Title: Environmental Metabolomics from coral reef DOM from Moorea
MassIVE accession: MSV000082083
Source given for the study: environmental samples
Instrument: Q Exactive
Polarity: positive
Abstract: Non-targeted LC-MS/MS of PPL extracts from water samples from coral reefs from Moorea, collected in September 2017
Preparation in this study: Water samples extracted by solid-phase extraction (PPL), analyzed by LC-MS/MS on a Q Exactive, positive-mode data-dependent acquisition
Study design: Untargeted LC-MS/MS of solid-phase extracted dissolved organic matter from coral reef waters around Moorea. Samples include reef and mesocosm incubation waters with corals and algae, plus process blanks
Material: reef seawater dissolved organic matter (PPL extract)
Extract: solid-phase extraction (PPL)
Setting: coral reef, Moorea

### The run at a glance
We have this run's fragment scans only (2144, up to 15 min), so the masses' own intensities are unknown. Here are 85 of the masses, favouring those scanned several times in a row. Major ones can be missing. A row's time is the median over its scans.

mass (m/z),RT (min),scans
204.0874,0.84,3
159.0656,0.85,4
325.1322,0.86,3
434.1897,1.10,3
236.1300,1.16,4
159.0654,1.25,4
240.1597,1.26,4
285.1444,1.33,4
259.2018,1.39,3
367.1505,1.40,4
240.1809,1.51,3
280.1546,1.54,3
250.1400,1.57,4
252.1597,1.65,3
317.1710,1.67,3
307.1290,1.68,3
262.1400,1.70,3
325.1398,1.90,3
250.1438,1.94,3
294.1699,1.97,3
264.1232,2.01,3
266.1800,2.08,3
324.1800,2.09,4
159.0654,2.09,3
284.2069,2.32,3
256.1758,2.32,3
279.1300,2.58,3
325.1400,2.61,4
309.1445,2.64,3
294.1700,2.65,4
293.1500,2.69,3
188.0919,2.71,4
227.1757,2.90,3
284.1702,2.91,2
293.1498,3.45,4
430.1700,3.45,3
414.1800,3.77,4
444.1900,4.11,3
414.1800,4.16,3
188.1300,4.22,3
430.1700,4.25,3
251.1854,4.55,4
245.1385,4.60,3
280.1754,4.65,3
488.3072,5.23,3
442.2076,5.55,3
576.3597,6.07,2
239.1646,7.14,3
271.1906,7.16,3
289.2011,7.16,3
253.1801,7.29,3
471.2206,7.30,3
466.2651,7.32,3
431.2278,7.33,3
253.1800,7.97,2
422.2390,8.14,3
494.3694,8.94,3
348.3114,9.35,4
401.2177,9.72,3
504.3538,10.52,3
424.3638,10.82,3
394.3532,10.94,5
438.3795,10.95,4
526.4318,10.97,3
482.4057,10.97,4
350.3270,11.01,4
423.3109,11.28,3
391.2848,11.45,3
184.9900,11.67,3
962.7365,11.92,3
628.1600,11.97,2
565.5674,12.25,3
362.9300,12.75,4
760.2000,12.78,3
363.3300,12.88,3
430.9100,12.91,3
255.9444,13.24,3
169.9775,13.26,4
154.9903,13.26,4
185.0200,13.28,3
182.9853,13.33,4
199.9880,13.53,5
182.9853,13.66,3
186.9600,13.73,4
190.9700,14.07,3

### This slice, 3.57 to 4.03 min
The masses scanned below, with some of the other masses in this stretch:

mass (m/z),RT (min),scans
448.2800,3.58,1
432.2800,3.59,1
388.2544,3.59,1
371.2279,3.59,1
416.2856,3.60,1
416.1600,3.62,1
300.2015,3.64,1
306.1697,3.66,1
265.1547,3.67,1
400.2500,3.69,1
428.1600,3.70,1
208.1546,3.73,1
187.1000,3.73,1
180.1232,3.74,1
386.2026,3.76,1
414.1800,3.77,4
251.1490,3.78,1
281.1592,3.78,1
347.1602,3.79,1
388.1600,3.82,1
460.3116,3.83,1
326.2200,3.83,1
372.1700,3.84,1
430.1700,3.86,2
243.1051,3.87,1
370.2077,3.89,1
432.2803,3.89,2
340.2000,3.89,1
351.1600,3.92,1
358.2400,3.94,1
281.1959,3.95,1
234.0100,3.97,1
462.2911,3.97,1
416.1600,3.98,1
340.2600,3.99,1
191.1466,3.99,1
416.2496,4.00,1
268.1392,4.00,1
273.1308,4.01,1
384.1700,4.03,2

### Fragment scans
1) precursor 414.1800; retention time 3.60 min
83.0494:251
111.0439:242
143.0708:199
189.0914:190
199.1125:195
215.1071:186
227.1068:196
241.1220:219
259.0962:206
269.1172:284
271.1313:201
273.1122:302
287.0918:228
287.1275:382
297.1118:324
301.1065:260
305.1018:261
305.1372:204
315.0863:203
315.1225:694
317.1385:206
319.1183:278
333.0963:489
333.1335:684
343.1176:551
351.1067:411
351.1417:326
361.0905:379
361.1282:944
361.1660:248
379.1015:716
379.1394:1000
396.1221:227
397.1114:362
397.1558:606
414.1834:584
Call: Likely metal adduct ion. Confidence 0.75.

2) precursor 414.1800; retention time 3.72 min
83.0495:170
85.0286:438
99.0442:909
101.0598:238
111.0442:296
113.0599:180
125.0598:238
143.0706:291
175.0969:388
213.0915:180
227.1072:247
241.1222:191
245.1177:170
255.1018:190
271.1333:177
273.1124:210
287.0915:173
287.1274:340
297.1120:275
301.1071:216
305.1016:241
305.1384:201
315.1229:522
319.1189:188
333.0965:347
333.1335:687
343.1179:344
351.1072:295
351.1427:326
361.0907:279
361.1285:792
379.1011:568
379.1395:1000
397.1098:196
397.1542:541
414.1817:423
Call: Likely metal adduct ion. A better scan would help confirm this. Confidence 0.73.

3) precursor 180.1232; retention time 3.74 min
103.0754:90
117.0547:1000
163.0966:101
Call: Ion C7H18NO4+, likely [M+NH4]+ of C7H14O4; structure open. Confidence 0.86.
Possible structures for C7H14O4 [M+NH4]+ (probability): (1-ethoxy-3-hydroxypropan-2-yl) acetate, CCOCC(CO)OC(C)=O (0.16); (2-ethoxy-3-hydroxypropyl) acetate, CCOC(CO)COC(C)=O (0.05); not listed (0.79)
Assigned peaks: 103.0754: C5H11O2+; 117.0547: C5H9O3+; 163.0966: C7H15O4+

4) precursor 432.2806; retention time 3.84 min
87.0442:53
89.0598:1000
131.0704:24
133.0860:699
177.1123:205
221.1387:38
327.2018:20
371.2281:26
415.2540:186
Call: Likely Nonaethylene glycol, OCCOCCOCCOCCOCCOCCOCCOCCOCCO (C18H38O10, [M+NH4]+). Confidence 0.88. Class: Organooxygen compounds.
Possible structures for C18H38O10 [M+NH4]+ (probability): Nonaethylene glycol, OCCOCCOCCOCCOCCOCCOCCOCCOCCO (0.88); not listed (0.12)
Assigned peaks: 87.0442: C4H7O2+; 89.0598: C4H9O2+; 133.0860: C6H13O3+; 177.1123: C8H17O4+; 415.2540: C18H39O10+

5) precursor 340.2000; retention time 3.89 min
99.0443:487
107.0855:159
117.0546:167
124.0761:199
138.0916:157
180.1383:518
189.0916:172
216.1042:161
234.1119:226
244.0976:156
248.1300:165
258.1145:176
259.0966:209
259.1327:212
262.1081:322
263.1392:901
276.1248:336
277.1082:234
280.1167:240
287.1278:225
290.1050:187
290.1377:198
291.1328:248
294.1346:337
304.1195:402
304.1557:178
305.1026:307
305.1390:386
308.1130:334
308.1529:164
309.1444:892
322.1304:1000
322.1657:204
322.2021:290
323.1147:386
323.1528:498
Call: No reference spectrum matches. No confident formula. Fragments with one fitting formula: 138.0916 C8H12NO+, 124.0761 C7H10NO+, 117.0546 C5H9O3+, 107.0855 C8H11+, 99.0443 C5H7O2+.

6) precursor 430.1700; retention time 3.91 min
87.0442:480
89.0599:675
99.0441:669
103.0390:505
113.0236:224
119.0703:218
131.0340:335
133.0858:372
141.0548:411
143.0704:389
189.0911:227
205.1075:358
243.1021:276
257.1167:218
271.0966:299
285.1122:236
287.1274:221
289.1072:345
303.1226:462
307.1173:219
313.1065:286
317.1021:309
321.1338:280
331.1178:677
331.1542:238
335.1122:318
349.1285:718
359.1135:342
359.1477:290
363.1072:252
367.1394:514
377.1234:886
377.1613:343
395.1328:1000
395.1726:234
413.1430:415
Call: Best ion formula, uncertain: C19H28NO10+. Confidence 0.79.
Assigned peaks: 87.0442: C4H7O2+; 89.0599: C4H9O2+; 99.0441: C5H7O2+; 103.0390: C4H7O3+; 113.0236: C5H5O3+; 119.0703: C5H11O3+; 131.0340: C5H7O4+; 133.0858: C6H13O3+; 141.0548: C7H9O3+; 143.0704: C7H11O3+; 189.0911: C12H13O2+; 205.1075: C9H17O5+; 257.1167: C16H17O3+; 271.0966: C16H15O4+; 285.1122: C17H17O4+; 287.1274: C17H19O4+; 289.1072: C16H17O5+; 303.1226: C17H19O5+; 307.1173: C16H19O6+; 313.1065: C18H17O5+; 317.1021: C17H17O6+; 321.1338: C17H21O6+; 331.1178: C18H19O6+; 335.1122: C17H19O7+; 349.1285: C18H21O7+; 359.1135: C19H19O7+; 363.1072: C18H19O8+; 367.1394: C18H23O8+; 377.1234: C19H21O8+; 395.1328: C19H23O9+

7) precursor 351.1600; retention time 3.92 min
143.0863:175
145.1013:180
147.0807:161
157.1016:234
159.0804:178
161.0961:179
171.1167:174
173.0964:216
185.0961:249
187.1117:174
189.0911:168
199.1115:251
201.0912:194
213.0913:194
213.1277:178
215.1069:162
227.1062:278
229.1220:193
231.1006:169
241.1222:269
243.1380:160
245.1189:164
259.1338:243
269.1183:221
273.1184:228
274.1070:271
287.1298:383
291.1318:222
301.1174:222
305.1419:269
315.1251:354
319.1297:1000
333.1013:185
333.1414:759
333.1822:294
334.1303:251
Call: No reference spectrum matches. No confident formula. Fragments with one fitting formula: 171.1167 C13H15+, 157.1016 C12H13+, 145.1013 C11H13+, 143.0863 C11H11+.

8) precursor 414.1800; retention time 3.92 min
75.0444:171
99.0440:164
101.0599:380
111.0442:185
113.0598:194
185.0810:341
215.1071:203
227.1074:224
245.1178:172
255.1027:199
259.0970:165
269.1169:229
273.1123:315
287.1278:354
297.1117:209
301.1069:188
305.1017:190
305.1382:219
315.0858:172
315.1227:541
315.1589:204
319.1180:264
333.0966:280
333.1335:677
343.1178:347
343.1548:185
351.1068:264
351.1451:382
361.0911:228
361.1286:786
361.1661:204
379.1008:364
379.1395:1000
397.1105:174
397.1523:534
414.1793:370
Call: Likely metal adduct ion. Confidence 0.75.

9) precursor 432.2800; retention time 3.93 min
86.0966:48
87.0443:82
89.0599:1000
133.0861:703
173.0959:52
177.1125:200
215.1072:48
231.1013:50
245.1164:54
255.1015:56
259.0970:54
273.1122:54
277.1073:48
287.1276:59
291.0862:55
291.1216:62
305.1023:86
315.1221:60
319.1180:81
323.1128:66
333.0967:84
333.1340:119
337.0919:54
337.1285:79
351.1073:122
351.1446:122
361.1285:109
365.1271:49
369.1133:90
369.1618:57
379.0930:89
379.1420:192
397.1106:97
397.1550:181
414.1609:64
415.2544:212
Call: [M+NH4]+ of C18H38O10; probably Nonaethylene glycol, OCCOCCOCCOCCOCCOCCOCCOCCOCCO or a near isomer. Confidence 0.83. Class: Organooxygen compounds.
Possible structures for C18H38O10 [M+NH4]+ (probability): Nonaethylene glycol, OCCOCCOCCOCCOCCOCCOCCOCCOCCO (0.46); not listed (0.54)
Assigned peaks: 87.0443: C4H7O2+; 89.0599: C4H9O2+; 133.0861: C6H13O3+; 173.0959: C12H13O+; 177.1125: C8H17O4+; 215.1072: C14H15O2+; 231.1013: C14H15O3+; 415.2544: C18H39O10+

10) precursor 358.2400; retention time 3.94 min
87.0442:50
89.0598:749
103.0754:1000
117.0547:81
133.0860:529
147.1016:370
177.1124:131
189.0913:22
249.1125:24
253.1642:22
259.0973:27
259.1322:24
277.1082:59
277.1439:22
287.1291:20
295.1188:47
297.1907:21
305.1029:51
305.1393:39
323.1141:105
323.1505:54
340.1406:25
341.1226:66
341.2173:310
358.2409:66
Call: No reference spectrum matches. No confident formula. Fragments with one fitting formula: 147.1016 C7H15O3+, 133.0860 C6H13O3+, 117.0547 C5H9O3+, 103.0754 C5H11O2+, 89.0598 C4H9O2+. Often a marker: 133.0860 (polyethylene glycol unit), 89.0598 (polyethylene glycol unit); isomers are possible.

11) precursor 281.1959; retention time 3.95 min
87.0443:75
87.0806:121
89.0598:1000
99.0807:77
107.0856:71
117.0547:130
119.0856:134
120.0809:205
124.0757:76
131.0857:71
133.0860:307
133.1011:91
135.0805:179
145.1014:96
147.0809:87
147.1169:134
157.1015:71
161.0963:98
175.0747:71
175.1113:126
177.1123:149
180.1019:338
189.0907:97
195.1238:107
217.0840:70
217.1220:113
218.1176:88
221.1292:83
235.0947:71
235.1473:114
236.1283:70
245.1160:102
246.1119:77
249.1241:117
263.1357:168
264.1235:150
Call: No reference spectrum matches. No confident formula. Fragments with one fitting formula: 133.0860 C6H13O3+, 124.0757 C7H10NO+, 120.0809 C8H10N+, 89.0598 C4H9O2+, 87.0806 C5H11O+. Often a marker: 133.0860 (polyethylene glycol unit), 120.0809 (phenylalanine immonium), 89.0598 (polyethylene glycol unit); isomers are possible.

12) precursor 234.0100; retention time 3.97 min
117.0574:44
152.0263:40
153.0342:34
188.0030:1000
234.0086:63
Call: Ion C9H10Cl2NO2+, likely [M+H]+ of C9H9Cl2NO2; structure open. Confidence 0.88.
Possible structures for C9H9Cl2NO2 [M+H]+ (probability): 2-amino-3-(2,4-dichlorophenyl)propanoic acid, NC(Cc1ccc(Cl)cc1Cl)C(=O)O (0.16); 2-amino-3-(3,4-dichlorophenyl)propanoic acid, NC(Cc1ccc(Cl)c(Cl)c1)C(=O)O (0.11); 2-(2,6-dichlorophenyl)-2-(methylamino)acetic acid, CNC(C(=O)O)c1c(Cl)cccc1Cl (0.03); not listed (0.70)
Assigned peaks: 152.0263: C8H7ClN+; 188.0030: C8H8Cl2N+; 234.0086: C9H10Cl2NO2+ (precursor)

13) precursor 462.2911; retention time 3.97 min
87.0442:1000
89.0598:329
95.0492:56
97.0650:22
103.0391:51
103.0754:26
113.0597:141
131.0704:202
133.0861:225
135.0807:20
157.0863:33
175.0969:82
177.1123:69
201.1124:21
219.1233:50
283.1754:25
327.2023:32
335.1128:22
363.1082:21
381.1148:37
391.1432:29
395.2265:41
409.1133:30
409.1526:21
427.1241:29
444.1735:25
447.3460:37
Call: Ion C19H44NO11+, likely [M+NH4]+ of C19H40O11; structure open. Confidence 0.73. Class: Organooxygen compounds.
Possible structures for C19H40O11 [M+NH4]+ (probability): COC(O)COCCOCCOCCOCCOCCOCCOCCOCCO (0.18); OCCOCCOCCOCCOCCOCCOCCOCCOCCOCO (0.05); not listed (0.77)
Assigned peaks: 87.0442: C4H7O2+; 89.0598: C4H9O2+; 95.0492: C6H7O+; 103.0391: C4H7O3+; 113.0597: C6H9O2+; 131.0704: C6H11O3+; 133.0861: C6H13O3+; 175.0969: C8H15O4+; 177.1123: C8H17O4+; 219.1233: C10H19O5+; 395.2265: C18H35O9+

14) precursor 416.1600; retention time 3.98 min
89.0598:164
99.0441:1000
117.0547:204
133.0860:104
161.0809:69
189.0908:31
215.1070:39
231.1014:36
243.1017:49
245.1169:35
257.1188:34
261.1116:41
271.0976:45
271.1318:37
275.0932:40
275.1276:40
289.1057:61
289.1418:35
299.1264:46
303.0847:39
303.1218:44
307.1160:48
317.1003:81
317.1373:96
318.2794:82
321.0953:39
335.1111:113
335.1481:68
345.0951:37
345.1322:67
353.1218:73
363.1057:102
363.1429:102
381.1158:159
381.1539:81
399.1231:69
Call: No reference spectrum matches. No confident formula. Fragments with one fitting formula: 133.0860 C6H13O3+, 117.0547 C5H9O3+, 99.0441 C5H7O2+, 89.0598 C4H9O2+. Often a marker: 89.0598 (polyethylene glycol unit); isomers are possible.

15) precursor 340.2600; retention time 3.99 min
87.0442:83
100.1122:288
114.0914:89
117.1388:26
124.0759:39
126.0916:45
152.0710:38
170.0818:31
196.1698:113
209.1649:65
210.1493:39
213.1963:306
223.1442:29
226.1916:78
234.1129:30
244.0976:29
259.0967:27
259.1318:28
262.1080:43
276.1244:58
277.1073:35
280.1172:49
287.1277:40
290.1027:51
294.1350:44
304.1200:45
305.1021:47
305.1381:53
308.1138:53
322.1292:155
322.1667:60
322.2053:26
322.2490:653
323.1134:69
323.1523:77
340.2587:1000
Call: Ion C18H34N3O3+, likely [M+H]+ of C18H33N3O3; structure open. Confidence 0.89.
Possible structures for C18H33N3O3 [M+H]+ (probability): O=C1CCCCCNC(=O)CCCCC(=O)NCCCCCCN1 (in silico) (0.17); O=C1CCCCCNC(=O)CCCCCNC(=O)CCCCCN1 (0.12); not listed (0.71)
Assigned peaks: 87.0442: C4H7O2+; 100.1122: C6H14N+; 114.0914: C6H12NO+; 117.1388: C6H17N2+; 124.0759: C7H10NO+; 126.0916: C7H12NO+; 152.0710: C8H10NO2+; 170.0818: C8H12NO3+; 196.1698: C12H22NO+; 209.1649: C12H21N2O+; 210.1493: C12H20NO2+; 213.1963: C12H25N2O+; 223.1442: C12H19N2O2+; 226.1916: C12H24N3O+; 322.2490: C18H32N3O2+; 340.2587: C18H34N3O3+ (precursor)

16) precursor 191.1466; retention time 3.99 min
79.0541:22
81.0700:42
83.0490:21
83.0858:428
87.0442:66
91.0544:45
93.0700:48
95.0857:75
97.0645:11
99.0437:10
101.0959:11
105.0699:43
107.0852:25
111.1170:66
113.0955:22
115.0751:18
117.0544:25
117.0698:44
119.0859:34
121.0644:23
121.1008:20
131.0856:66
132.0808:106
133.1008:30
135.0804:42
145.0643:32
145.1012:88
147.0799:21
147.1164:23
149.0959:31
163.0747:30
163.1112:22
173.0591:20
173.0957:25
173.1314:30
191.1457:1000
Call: Best ion formula, uncertain: C10H23OS+. A better scan would help confirm this. Confidence 0.71.
Assigned peaks: 81.0700: C6H9+; 83.0858: C6H11+; 95.0857: C7H11+; 111.1170: C8H15+; 113.0955: C7H13O+; 191.1457: C10H23OS+ (precursor)

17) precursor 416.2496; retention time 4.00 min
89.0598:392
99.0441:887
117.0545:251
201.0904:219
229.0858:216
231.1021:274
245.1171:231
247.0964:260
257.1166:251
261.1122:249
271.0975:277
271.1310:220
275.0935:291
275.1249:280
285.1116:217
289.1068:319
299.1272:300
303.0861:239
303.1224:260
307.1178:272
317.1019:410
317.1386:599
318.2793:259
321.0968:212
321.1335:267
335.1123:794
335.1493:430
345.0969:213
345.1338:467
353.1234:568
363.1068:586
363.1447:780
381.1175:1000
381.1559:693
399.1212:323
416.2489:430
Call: Ion C17H38NO10+, likely [M+NH4]+ of C17H34O10; structure open. Much of the strong signal is not assigned to this ion.

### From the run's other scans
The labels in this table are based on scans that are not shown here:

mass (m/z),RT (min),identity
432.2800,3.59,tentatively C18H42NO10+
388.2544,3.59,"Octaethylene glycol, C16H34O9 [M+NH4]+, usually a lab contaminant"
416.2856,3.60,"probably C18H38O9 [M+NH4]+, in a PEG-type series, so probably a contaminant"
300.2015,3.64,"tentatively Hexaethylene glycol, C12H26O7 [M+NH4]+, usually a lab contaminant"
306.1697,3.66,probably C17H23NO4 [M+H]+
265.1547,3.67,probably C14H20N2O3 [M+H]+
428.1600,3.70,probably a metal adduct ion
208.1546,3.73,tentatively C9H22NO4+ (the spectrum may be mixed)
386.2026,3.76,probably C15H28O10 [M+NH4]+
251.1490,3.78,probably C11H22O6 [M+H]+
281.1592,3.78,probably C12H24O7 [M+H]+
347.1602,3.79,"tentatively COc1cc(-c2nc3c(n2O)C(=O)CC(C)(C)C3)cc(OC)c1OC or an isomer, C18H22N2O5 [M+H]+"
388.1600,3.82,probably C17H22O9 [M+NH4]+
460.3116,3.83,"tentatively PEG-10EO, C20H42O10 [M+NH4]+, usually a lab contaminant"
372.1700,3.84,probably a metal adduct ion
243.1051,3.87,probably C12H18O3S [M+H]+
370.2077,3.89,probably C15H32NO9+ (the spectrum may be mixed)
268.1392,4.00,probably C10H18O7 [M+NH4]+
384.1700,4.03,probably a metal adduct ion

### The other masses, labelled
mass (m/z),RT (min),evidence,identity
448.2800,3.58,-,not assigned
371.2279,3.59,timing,"probably [M+H]+ of the molecule that gives 388.2544 (Octaethylene glycol), usually a lab contaminant"
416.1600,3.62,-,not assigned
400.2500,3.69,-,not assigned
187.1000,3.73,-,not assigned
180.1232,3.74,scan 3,probably C7H14O4 [M+NH4]+
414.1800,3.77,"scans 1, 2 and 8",probably a metal adduct ion
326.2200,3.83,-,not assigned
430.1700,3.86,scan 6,tentatively C19H28NO10+
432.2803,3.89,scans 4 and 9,"likely Nonaethylene glycol, C18H38O10 [M+NH4]+, usually a lab contaminant"
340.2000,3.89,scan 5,not assigned
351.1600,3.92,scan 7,not assigned
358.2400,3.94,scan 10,not assigned
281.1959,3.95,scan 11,not assigned
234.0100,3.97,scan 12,probably C9H9Cl2NO2 [M+H]+
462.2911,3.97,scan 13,probably C19H40O11 [M+NH4]+
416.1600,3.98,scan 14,not assigned
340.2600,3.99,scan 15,probably C18H33N3O3 [M+H]+
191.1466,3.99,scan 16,tentatively C10H23OS+
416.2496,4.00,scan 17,"probably C17H34O10 [M+NH4]+ (the spectrum may be mixed), in a PEG-type series, so probably a contaminant"
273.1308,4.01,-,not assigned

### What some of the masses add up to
- At 3.59 min, 2 masses probably come from one molecule, Octaethylene glycol (C16H34O9), usually a lab contaminant: 388.2544 [M+NH4]+ and 371.2279 [M+H]+.